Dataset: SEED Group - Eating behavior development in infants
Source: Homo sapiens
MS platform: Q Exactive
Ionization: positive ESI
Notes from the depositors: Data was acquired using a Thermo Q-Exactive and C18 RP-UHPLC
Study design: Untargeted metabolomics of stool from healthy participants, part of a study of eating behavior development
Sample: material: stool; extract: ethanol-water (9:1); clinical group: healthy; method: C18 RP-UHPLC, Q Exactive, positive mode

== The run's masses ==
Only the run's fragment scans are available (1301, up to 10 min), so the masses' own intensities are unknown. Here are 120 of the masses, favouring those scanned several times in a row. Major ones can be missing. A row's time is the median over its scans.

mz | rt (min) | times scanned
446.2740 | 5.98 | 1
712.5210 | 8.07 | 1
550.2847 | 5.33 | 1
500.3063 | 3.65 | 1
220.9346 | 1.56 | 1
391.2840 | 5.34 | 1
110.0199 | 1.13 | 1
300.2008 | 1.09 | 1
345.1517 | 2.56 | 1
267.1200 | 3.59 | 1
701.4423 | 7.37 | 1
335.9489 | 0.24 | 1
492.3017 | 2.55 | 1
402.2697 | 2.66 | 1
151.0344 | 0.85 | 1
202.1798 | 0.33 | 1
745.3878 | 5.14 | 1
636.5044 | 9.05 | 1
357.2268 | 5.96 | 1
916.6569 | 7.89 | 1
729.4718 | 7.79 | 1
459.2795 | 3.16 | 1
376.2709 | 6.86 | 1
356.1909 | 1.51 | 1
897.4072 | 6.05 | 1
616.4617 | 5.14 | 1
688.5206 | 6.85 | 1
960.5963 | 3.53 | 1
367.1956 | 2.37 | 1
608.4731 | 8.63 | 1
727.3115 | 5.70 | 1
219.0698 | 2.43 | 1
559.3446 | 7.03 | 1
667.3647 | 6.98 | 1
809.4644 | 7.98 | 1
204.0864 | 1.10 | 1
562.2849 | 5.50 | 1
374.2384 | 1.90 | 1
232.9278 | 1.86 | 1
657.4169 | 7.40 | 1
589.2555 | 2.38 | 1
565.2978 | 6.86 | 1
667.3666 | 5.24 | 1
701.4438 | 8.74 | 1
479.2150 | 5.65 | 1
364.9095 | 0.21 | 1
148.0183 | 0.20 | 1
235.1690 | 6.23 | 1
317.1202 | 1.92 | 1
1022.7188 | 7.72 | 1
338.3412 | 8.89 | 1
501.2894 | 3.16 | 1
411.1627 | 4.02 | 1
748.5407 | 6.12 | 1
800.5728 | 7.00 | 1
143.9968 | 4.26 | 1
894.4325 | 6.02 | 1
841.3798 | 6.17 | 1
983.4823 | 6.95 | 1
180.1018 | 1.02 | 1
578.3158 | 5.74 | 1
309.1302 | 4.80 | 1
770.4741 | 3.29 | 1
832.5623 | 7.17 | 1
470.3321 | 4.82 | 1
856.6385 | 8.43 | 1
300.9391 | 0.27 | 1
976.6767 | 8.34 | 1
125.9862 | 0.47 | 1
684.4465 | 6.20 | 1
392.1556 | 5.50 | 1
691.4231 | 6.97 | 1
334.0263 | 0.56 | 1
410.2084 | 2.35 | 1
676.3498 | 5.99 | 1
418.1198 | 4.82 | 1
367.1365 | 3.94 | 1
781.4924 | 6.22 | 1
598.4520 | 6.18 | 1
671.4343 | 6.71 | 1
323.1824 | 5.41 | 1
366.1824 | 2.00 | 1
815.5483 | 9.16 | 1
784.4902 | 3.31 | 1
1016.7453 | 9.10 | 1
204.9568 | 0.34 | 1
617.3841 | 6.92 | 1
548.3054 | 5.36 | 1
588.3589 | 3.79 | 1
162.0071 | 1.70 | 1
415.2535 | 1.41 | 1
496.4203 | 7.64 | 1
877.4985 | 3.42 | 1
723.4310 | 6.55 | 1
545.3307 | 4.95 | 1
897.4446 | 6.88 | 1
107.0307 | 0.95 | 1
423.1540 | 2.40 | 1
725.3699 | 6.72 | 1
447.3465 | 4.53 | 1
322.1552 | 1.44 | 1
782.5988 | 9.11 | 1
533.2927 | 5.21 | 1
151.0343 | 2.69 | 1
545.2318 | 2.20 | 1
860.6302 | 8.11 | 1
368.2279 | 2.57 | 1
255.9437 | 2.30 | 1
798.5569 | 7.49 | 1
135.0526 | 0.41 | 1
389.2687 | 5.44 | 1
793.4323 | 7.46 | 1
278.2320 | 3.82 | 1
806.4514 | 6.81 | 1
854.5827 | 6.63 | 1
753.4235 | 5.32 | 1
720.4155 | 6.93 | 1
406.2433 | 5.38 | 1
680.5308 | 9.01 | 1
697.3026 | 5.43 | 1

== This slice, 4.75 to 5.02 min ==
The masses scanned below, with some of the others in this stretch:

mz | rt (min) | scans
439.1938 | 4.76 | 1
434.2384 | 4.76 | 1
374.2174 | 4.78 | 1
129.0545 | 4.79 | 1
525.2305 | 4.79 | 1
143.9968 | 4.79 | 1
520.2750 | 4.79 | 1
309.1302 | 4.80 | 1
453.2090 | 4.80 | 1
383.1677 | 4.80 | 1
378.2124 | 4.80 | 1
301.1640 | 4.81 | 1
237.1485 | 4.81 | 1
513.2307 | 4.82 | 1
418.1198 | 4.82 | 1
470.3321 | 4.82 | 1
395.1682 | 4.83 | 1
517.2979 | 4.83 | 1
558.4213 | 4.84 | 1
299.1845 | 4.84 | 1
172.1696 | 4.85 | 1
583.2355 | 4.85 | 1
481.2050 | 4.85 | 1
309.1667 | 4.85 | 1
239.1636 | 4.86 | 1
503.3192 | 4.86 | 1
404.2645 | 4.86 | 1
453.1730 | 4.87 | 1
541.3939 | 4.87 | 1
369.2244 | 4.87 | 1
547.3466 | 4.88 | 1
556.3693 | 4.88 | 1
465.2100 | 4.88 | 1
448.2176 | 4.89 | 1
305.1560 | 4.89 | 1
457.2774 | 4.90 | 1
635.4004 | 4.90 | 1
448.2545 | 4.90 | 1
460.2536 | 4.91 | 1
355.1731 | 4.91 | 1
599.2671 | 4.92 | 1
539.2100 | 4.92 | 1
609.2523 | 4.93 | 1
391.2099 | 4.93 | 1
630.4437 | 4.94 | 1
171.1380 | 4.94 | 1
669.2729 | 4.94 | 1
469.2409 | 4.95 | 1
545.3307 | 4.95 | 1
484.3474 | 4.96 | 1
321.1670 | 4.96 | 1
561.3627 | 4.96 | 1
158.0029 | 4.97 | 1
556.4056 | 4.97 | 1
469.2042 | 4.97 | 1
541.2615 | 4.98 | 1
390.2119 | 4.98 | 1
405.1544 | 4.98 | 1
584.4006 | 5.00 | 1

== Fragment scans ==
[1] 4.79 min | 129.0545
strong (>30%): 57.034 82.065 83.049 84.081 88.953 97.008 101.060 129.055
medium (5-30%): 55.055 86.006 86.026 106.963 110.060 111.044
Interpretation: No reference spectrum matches. Formula: undetermined. Losses from the precursor: H2O to 111.044, CO to 101.060, CH2O2 to 83.049, C2H2O3 to 55.055. Small ions: 111.044 C6H7O2+, 101.060 C5H9O2+, 83.049 C5H7O+, 57.034 C3H5O+, 55.055 C4H7+.

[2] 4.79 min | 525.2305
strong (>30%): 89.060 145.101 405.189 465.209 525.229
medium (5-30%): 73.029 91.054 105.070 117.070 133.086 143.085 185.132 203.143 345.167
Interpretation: Ion C24H38NaO11+, likely [M+Na]+ of C24H38O11; structure open. Confidence 0.78.
Peak assignments:
  73.029: C3H5O2+
  89.060: C4H9O2+
  91.054: C7H7+
  105.070: C8H9+
  117.070: C9H9+
  143.085: C11H11+
  145.101: C11H13+
  185.132: C14H17+
  203.143: C14H19O+
  345.167: C18H26NaO5+ (C6H12O6 lost)
  405.189: C20H30NaO7+ (C4H8O4 lost)
  465.209: C22H34NaO9+ (C2H4O2 lost)
  525.229: C24H38NaO11+ (precursor)

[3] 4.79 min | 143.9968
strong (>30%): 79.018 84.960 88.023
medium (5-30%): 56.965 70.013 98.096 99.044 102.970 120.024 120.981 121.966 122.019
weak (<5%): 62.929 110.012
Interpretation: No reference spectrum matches. Formula: undetermined. Small ions: 79.018 C5H3O+.

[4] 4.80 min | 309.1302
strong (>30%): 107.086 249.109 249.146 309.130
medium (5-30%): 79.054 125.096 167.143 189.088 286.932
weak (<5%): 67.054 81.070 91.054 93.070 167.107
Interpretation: Ion C14H22NaO6+, likely [M+Na]+ of C14H22O6; structure open. This scan alone may not settle the call. Confidence 0.72.
Peak assignments:
  67.054: C5H7+
  79.054: C6H7+
  81.070: C6H9+
  91.054: C7H7+
  93.070: C7H9+
  107.086: C8H11+
  125.096: C8H13O+ (C6H9NaO5 lost)
  167.107: C10H15O2+ (C4H7NaO4 lost)
  167.143: C11H19O+ (C3H3NaO5 lost)
  189.088: C10H14NaO2+ (C4H8O4 lost)
  249.109: C12H18NaO4+ (C2H4O2 lost)
  309.130: C14H22NaO6+ (precursor)

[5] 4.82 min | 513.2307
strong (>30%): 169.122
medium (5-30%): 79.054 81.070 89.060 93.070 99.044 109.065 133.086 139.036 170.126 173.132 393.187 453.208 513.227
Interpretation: Ion C23H38NaO11+, likely [M+Na]+ of C23H38O11; structure open. This scan alone may not settle the call. Confidence 0.72.
Peak assignments:
  79.054: C6H7+
  81.070: C6H9+
  89.060: C4H9O2+
  93.070: C7H9+
  99.044: C5H7O2+
  109.065: C7H9O+
  139.036: C5H8NaO3+
  169.122: C10H17O2+
  173.132: C13H17+
  393.187: C19H30NaO7+ (C4H8O4 lost)
  453.208: C21H34NaO9+ (C2H4O2 lost)
  513.227: C23H38NaO11+ (precursor)

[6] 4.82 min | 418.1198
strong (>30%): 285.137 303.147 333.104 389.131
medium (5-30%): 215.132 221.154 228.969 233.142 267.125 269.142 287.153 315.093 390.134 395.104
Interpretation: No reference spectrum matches. Formula: undetermined.

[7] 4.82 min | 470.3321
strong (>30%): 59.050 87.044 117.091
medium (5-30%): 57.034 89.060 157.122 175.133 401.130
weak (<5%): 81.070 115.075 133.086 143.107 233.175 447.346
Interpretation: Tentative composition C22H48NO9+. Confidence 0.72.
Peak assignments:
  57.034: C3H5O+
  59.050: C3H7O+
  87.044: C4H7O2+
  89.060: C4H9O2+
  117.091: C6H13O2+
  157.122: C9H17O2+
  175.133: C9H19O3+

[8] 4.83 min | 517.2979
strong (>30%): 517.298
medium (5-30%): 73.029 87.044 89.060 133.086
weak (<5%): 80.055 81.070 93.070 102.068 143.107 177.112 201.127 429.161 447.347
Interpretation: Ion C24H46NaO10+, likely [M+Na]+ of C24H46O10; structure open. Another ion of the same compound would help confirm this. Confidence 0.73.
Peak assignments:
  73.029: C3H5O2+
  81.070: C6H9+
  87.044: C4H7O2+
  89.060: C4H9O2+
  93.070: C7H9+
  143.107: C8H15O2+
  177.112: C8H17O4+
  201.127: C14H17O+
  517.298: C24H46NaO10+ (precursor)

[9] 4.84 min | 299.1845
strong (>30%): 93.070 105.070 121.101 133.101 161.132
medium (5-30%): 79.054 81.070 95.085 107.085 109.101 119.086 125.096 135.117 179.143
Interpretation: Ion C16H27O5+, likely [M+H]+ of C16H26O5; structure open. Confidence 0.75.
Peak assignments:
  79.054: C6H7+
  81.070: C6H9+
  93.070: C7H9+
  95.085: C7H11+
  105.070: C8H9+ (C8H18O5 lost)
  107.085: C8H11+ (C8H16O5 lost)
  109.101: C8H13+ (C8H14O5 lost)
  119.086: C9H11+ (C7H16O5 lost)
  121.101: C9H13+ (C7H14O5 lost)
  125.096: C8H13O+ (C8H14O4 lost)
  135.117: C10H15+ (C6H12O5 lost)
  161.132: C12H17+ (C4H10O5 lost)
  179.143: C12H19O+ (C4H8O4 lost)

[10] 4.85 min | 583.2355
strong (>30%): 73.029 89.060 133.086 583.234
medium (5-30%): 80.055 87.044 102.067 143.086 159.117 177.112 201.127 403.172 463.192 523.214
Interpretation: Tentative composition C26H40NaO13+. This scan alone may not settle the call. Confidence 0.69.
Peak assignments:
  73.029: C3H5O2+
  87.044: C4H7O2+
  89.060: C4H9O2+
  143.086: C11H11+
  159.117: C12H15+
  177.112: C8H17O4+
  201.127: C14H17O+
  403.172: C20H28NaO7+ (C6H12O6 lost)
  463.192: C22H32NaO9+ (C4H8O4 lost)
  523.214: C24H36NaO11+ (C2H4O2 lost)
  583.234: C26H40NaO13+ (precursor)

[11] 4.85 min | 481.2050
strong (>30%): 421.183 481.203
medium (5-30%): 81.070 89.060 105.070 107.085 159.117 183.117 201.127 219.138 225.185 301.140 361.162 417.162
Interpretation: Ion C22H34NaO10+, likely [M+Na]+ of C22H34O10; structure open. Confidence 0.82.
Peak assignments:
  81.070: C6H9+
  89.060: C4H9O2+
  105.070: C8H9+
  107.085: C8H11+
  159.117: C12H15+
  183.117: C14H15+
  201.127: C14H17O+
  219.138: C14H19O2+
  225.185: C14H25O2+
  301.140: C16H22NaO4+ (C6H12O6 lost)
  361.162: C18H26NaO6+ (C4H8O4 lost)
  421.183: C20H30NaO8+ (C2H4O2 lost)
  481.203: C22H34NaO10+ (precursor)

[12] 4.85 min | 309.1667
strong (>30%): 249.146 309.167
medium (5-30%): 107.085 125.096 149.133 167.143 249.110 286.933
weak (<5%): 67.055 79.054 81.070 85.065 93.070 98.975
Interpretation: Tentative composition C15H26NaO5+. This scan alone may not settle the call. Confidence 0.64.
Peak assignments:
  67.055: C5H7+
  79.054: C6H7+
  81.070: C6H9+
  85.065: C5H9O+
  93.070: C7H9+
  107.085: C8H11+
  125.096: C8H13O+ (C7H13NaO4 lost)
  149.133: C11H17+ (C4H9NaO5 lost)
  167.143: C11H19O+ (C4H7NaO4 lost)
  249.110: C12H18NaO4+ (C3H8O lost)
  249.146: C13H22NaO3+ (C2H4O2 lost)
  309.167: C15H26NaO5+ (precursor)

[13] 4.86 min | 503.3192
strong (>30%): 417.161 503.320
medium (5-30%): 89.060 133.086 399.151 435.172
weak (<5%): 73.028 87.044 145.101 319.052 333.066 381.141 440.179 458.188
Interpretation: The ion is C24H48NaO9+. Another ion of the same compound would help confirm this.

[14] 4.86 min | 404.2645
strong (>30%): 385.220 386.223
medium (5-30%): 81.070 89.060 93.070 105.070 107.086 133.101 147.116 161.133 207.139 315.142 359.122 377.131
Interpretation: Tentative composition C20H38NO7+.

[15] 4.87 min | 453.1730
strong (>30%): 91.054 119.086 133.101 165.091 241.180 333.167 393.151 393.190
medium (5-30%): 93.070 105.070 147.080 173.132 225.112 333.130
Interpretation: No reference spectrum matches. Ranked ion formulas (unconfirmed): C20H30NaO10+ 0.35. Small ions: 173.132 C13H17+, 119.086 C9H11+, 105.070 C8H9+, 93.070 C7H9+, 91.054 C7H7+. Commonly read as 91.054 (benzyl or tropylium), though other structures fit.

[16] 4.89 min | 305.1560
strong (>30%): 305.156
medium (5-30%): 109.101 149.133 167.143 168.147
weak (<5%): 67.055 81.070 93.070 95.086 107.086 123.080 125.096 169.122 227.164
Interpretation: [M+Na]+ of C12H26O7; best candidate, uncertain: Hexaethylene glycol, OCCOCCOCCOCCOCCOCCO. Another ion of the same compound would help confirm this. Confidence 0.64.
Peak assignments:
  67.055: C5H7+
  81.070: C6H9+
  93.070: C7H9+
  95.086: C7H11+
  107.086: C8H11+
  109.101: C8H13+
  123.080: C8H11O+
  125.096: C8H13O+
  149.133: C11H17+
  167.143: C11H19O+
  169.122: C10H17O2+
  305.156: C12H26NaO7+ (precursor)

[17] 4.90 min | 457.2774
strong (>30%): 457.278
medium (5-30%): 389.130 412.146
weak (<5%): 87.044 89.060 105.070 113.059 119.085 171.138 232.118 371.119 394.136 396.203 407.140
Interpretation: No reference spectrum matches. Formula: undetermined. Small ions: 171.138 C10H19O2+, 119.085 C9H11+, 113.059 C6H9O2+, 105.070 C8H9+, 89.060 C4H9O2+, 87.044 C4H7O2+.

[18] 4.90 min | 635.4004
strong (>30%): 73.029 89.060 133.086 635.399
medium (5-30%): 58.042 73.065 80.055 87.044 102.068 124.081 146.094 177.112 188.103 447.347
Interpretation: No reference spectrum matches. Formula: undetermined. Small ions: 89.060 C4H9O2+, 87.044 C4H7O2+, 73.065 C4H9O+, 73.029 C3H5O2+. Commonly read as 89.060 (polyethylene glycol unit), though other structures fit.

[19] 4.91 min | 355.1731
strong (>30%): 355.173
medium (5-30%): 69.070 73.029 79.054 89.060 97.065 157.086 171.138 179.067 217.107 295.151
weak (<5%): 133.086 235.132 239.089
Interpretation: Ion C16H28NaO7+, likely [M+Na]+ of C16H28O7; structure open. Confidence 0.80.
Peak assignments:
  69.070: C5H9+
  73.029: C3H5O2+
  79.054: C6H7+
  89.060: C4H9O2+
  97.065: C6H9O+
  157.086: C8H13O3+ (C8H15NaO4 lost)
  171.138: C10H19O2+ (C6H9NaO5 lost)
  179.067: C8H12NaO3+ (C8H16O4 lost)
  217.107: C10H17O5+ (C6H11NaO2 lost)
  235.132: C14H19O3+
  239.089: C10H16NaO5+ (C6H12O2 lost)
  295.151: C14H24NaO5+ (C2H4O2 lost)
  355.173: C16H28NaO7+ (precursor)

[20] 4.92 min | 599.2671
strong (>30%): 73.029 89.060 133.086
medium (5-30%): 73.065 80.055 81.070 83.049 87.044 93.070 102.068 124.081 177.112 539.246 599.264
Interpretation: Ion C27H44NaO13+, likely [M+Na]+ of C27H44O13; structure open. Another ion of the same compound would help confirm this. Confidence 0.71.
Peak assignments:
  73.029: C3H5O2+
  73.065: C4H9O+
  81.070: C6H9+
  83.049: C5H7O+
  87.044: C4H7O2+
  89.060: C4H9O2+
  93.070: C7H9+
  177.112: C8H17O4+
  539.246: C25H40NaO11+ (C2H4O2 lost)
  599.264: C27H44NaO13+ (precursor)

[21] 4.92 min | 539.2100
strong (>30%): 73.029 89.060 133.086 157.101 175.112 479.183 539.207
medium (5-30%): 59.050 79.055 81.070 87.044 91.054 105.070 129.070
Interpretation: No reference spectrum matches. Formula: undetermined. Small ions: 157.101 C12H13+, 129.070 C10H9+, 105.070 C8H9+, 91.054 C7H7+, 89.060 C4H9O2+, 87.044 C4H7O2+, 81.070 C6H9+, 79.055 C6H7+, 73.029 C3H5O2+, 59.050 C3H7O+. Commonly read as 91.054 (benzyl or tropylium), 89.060 (polyethylene glycol unit), though other structures fit.

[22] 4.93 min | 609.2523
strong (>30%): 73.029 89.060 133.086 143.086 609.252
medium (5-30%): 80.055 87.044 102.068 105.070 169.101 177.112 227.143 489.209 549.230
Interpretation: Ion C28H42NaO13+, likely [M+Na]+ of C28H42O13; structure open. Confidence 0.78.
Peak assignments:
  73.029: C3H5O2+
  87.044: C4H7O2+
  89.060: C4H9O2+
  105.070: C8H9+
  143.086: C11H11+
  169.101: C13H13+
  177.112: C8H17O4+
  227.143: C16H19O+
  489.209: C24H34NaO9+ (C4H8O4 lost)
  549.230: C26H38NaO11+ (C2H4O2 lost)
  609.252: C28H42NaO13+ (precursor)

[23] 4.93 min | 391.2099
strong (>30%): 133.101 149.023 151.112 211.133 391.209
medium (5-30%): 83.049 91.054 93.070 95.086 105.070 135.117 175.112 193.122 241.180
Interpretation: Tentative composition C20H32NaO6+. This scan alone may not settle the call. Confidence 0.83.
Peak assignments:
  83.049: C5H7O+
  91.054: C7H7+
  93.070: C7H9+
  95.086: C7H11+
  105.070: C8H9+
  135.117: C10H15+
  149.023: C8H5O3+
  151.112: C10H15O+
  175.112: C12H15O+
  193.122: C12H17O2+ (C8H15NaO4 lost)
  211.133: C12H19O3+ (C8H13NaO3 lost)
  241.180: C14H25O3+ (C6H7NaO3 lost)
  391.209: C20H32NaO6+ (precursor)

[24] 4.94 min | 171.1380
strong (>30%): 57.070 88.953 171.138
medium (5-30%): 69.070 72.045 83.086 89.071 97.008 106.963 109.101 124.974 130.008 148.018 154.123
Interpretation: The ion is C10H19O2+.

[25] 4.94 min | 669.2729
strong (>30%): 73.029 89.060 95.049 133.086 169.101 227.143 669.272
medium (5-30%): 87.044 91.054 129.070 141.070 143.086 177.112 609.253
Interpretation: Tentative composition C30H46NaO15+. Another ion of the same compound would help confirm this. Confidence 0.56.
Peak assignments:
  73.029: C3H5O2+
  87.044: C4H7O2+
  89.060: C4H9O2+
  91.054: C7H7+
  95.049: C6H7O+
  129.070: C10H9+
  141.070: C11H9+
  143.086: C11H11+
  169.101: C13H13+
  177.112: C8H17O4+
  227.143: C16H19O+
  669.272: C30H46NaO15+ (precursor)

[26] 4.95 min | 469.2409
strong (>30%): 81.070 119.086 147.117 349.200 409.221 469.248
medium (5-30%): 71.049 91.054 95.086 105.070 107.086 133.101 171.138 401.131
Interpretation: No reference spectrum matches. Ranked ion formulas (unconfirmed): C22H38NaO9+ 0.18. Losses from the precursor: C2H4O2 to 409.221. Small ions: 171.138 C10H19O2+, 147.117 C11H15+, 119.086 C9H11+, 107.086 C8H11+, 105.070 C8H9+, 95.086 C7H11+, 91.054 C7H7+, 81.070 C6H9+, 71.049 C4H7O+. Commonly read as 91.054 (benzyl or tropylium), though other structures fit.

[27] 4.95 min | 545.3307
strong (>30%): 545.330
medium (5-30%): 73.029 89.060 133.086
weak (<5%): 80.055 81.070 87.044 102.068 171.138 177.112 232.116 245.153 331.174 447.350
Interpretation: Tentative composition C26H50NaO10+. The call may need more than this one scan. Confidence 0.55.
Candidates for C26H50O10 [M+Na]+, with the chance of each:
  CCCCCCCCCCCC(=O)OCCOCCOCCOCCOCCOCCOCC(=O)O (29%)
  not listed (71%)
Peak assignments:
  73.029: C3H5O2+
  81.070: C6H9+
  87.044: C4H7O2+
  89.060: C4H9O2+
  171.138: C10H19O2+
  177.112: C8H17O4+
  245.153: C16H21O2+
  545.330: C26H50NaO10+ (precursor)

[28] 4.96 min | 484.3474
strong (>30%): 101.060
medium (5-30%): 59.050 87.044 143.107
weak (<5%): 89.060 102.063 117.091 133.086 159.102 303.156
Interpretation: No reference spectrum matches. Ranked ion formulas (unconfirmed): C23H50NO9+ 0.60. The first would be C23H46O9 as [M+NH4]+. Assuming C23H50NO9+: peaks explained: 143.107 C8H15O2+, 101.060 C5H9O2+, 87.044 C4H7O2+, 59.050 C3H7O+.

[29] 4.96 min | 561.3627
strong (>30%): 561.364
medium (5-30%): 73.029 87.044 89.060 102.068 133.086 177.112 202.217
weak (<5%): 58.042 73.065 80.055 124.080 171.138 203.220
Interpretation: Ion C27H54NaO10+, likely [M+Na]+ of C27H54O10; structure open. Confidence 0.81. Class: Organooxygen compounds. Another ion of the same compound would help confirm this.
Peak assignments:
  73.029: C3H5O2+
  73.065: C4H9O+
  87.044: C4H7O2+
  89.060: C4H9O2+
  171.138: C10H19O2+
  177.112: C8H17O4+
  561.364: C27H54NaO10+ (precursor)

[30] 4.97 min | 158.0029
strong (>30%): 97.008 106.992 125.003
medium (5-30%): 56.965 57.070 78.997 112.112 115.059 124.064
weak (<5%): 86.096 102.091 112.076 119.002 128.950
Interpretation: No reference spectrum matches. Formula: undetermined.

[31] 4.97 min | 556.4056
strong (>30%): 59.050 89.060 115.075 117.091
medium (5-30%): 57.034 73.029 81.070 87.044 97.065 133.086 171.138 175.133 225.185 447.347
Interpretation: Elutes with scan 29, and the two masses fit one molecule, C27H54O10, as [M+Na]+ there and [M+NH4]+ here. That would make the ion C27H58NO10+.
Candidates for C27H54O10 [M+NH4]+, with the chance of each:
  CC(O)COC(C)COC(C)COC(C)COC(C)COC(C)COC(C)COC(C)COCC1CO1 (in silico) (11%)
  CC(CO)OCC(C)OCC(C)OCC(C)OCC(C)OCC(C)OCC(C)OCC(C)OCC1CO1 (in silico) (3%)
  not listed (86%)
Peak assignments:
  57.034: C3H5O+
  59.050: C3H7O+
  73.029: C3H5O2+
  81.070: C6H9+
  87.044: C4H7O2+
  89.060: C4H9O2+
  97.065: C6H9O+
  115.075: C6H11O2+
  117.091: C6H13O2+
  171.138: C10H19O2+
  175.133: C9H19O3+
  225.185: C14H25O2+

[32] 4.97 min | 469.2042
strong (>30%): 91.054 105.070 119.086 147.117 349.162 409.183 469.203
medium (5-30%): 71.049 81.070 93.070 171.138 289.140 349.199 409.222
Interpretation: Ion C21H34NaO10+, likely [M+Na]+ of C21H34O10; structure open. Confidence 0.89. Class: Carboxylic acids and derivatives.
Peak assignments:
  71.049: C4H7O+
  81.070: C6H9+
  91.054: C7H7+
  93.070: C7H9+
  105.070: C8H9+
  119.086: C9H11+
  147.117: C11H15+
  171.138: C10H19O2+
  289.140: C15H22NaO4+ (C6H12O6 lost)
  349.162: C17H26NaO6+ (C4H8O4 lost)
  349.199: C18H30NaO5+ (C3H4O5 lost)
  409.183: C19H30NaO8+ (C2H4O2 lost)
  469.203: C21H34NaO10+ (precursor)

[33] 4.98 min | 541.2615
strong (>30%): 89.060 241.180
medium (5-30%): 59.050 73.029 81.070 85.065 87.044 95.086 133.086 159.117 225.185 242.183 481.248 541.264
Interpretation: Tentative composition C27H41O11+. This scan alone may not settle the call. Confidence 0.69.
Peak assignments:
  59.050: C3H7O+
  73.029: C3H5O2+
  81.070: C6H9+
  85.065: C5H9O+
  87.044: C4H7O2+
  89.060: C4H9O2+
  95.086: C7H11+
  159.117: C12H15+
  225.185: C14H25O2+
  241.180: C14H25O3+
  541.264: C27H41O11+ (precursor)

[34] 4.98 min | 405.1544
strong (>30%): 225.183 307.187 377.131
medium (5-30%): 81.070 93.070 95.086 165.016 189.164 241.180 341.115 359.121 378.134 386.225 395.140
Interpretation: Ion C16H30NaO8S+, likely [M+Na]+ of C16H30O8S; structure open. Confidence 0.93. Class: Fatty Acyls.
Candidates for C16H30O8S [M+Na]+, with the chance of each:
  4-(2-decoxyethoxy)-4-oxo-3-sulfobutanoic acid, CCCCCCCCCCOCCOC(=O)C(CC(=O)O)S(=O)(=O)O (16%)
  CCCCCCCCCCOCCOC(=O)CC(C(=O)O)S(=O)(=O)O (in silico) (7%)
  not listed (77%)
Peak assignments:
  81.070: C6H9+
  93.070: C7H9+
  95.086: C7H11+
  189.164: C14H21+
  225.183: C12H26NaO2+ (C4H4O6S lost)
  241.180: C14H25O3+ (C2H5NaO5S lost)
  307.187: C16H28NaO4+ (H2O4S lost)

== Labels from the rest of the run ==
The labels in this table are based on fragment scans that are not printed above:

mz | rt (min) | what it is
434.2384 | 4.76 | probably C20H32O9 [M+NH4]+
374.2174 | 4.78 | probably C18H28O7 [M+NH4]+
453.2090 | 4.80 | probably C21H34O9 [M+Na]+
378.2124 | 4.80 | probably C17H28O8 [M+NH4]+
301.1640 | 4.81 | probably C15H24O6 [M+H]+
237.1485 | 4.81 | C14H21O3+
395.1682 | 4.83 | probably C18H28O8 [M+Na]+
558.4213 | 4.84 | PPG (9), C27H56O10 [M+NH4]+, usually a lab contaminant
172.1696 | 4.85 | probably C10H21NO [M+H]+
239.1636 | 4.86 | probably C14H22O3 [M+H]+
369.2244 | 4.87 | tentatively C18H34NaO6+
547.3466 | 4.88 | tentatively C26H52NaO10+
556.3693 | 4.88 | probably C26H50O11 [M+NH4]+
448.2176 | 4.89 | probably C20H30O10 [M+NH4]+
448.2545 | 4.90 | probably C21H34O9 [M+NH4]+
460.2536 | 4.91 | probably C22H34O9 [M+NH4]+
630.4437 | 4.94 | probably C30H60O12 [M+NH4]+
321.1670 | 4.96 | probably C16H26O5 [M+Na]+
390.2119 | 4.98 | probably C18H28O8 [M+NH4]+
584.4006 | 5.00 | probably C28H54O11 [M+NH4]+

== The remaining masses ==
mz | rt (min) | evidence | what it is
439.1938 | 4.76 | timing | probably [M+Na]+ of the molecule that gives 434.2384 (C20H32O9)
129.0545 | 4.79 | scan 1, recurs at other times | no label (perhaps background, or a peak's tail)
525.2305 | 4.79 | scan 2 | probably C24H38O11 [M+Na]+
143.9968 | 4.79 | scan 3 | no label
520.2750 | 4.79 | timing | probably [M+NH4]+ of the molecule that gives 525.2305 (C24H38O11)
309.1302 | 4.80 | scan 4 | probably C14H22O6 [M+Na]+
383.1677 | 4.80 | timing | probably [M+Na]+ of the molecule that gives 378.2124 (C17H28O8)
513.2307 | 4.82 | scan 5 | probably C23H38O11 [M+Na]+
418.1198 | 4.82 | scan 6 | no label
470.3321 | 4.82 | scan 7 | tentatively C22H48NO9+
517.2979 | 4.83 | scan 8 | probably C24H46O10 [M+Na]+
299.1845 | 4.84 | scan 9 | probably C16H26O5 [M+H]+
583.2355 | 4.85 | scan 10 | tentatively C26H40NaO13+
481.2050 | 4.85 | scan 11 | probably C22H34O10 [M+Na]+
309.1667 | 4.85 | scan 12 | tentatively C15H26NaO5+
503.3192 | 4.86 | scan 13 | probably C24H48NaO9+
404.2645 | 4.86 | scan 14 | tentatively C20H38NO7+
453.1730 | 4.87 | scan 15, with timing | probably [M+Na]+ of the molecule that gives 448.2176 (C20H30O10)
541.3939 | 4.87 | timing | probably [M+H]+ of the molecule that gives 558.4213 (PPG (9)), usually a lab contaminant
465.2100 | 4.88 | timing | probably [M+Na]+ of the molecule that gives 460.2536 (C22H34O9)
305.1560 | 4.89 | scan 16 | tentatively Hexaethylene glycol, C12H26O7 [M+Na]+, usually a lab contaminant
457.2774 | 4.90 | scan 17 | no label
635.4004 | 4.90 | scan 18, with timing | probably [M+Na]+ of the molecule that gives 630.4437 (C30H60O12)
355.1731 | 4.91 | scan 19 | probably C16H28O7 [M+Na]+
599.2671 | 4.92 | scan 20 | probably C27H44O13 [M+Na]+
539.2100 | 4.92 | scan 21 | no label
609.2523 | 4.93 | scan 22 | probably C28H42O13 [M+Na]+
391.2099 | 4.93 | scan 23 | tentatively C20H32NaO6+
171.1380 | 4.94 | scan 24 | probably C10H19O2+
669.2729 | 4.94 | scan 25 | tentatively C30H46NaO15+
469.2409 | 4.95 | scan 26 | no label
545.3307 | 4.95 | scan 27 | tentatively C26H50NaO10+
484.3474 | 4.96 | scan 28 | no label
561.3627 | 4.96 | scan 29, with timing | probably [M+Na]+ of the molecule that gives 556.4056 (C27H54O10)
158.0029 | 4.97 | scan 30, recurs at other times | no label (perhaps background, or a peak's tail)
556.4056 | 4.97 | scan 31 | probably C27H54O10 [M+NH4]+
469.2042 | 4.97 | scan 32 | probably C21H34O10 [M+Na]+
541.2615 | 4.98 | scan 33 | tentatively C27H41O11+
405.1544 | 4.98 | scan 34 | probably C16H30O8S [M+Na]+

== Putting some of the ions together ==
- At 4.76 min, 2 masses probably come from one molecule, C20H32O9: 434.2384 [M+NH4]+ and 439.1938 [M+Na]+.
- At 4.79 min, 2 masses probably come from one molecule, C24H38O11: 525.2305 [M+Na]+ and 520.2750 [M+NH4]+.
- At 4.80 min, 2 masses probably come from one molecule, C17H28O8: 378.2124 [M+NH4]+ and 383.1677 [M+Na]+.
- At 4.84 min, 2 masses probably come from one molecule, PPG (9) (C27H56O10), usually a lab contaminant: 558.4213 [M+NH4]+ and 541.3939 [M+H]+.
- At 4.89 min, 2 masses probably come from one molecule, C20H30O10: 448.2176 [M+NH4]+ and 453.1730 [M+Na]+.
- At 4.91 min, 2 masses probably come from one molecule, C22H34O9: 460.2536 [M+NH4]+ and 465.2100 [M+Na]+.
- At 4.94 min, 2 masses probably come from one molecule, C30H60O12: 630.4437 [M+NH4]+ and 635.4004 [M+Na]+.
- At 4.97 min, 2 masses probably come from one molecule, C27H54O10: 556.4056 [M+NH4]+ and 561.3627 [M+Na]+.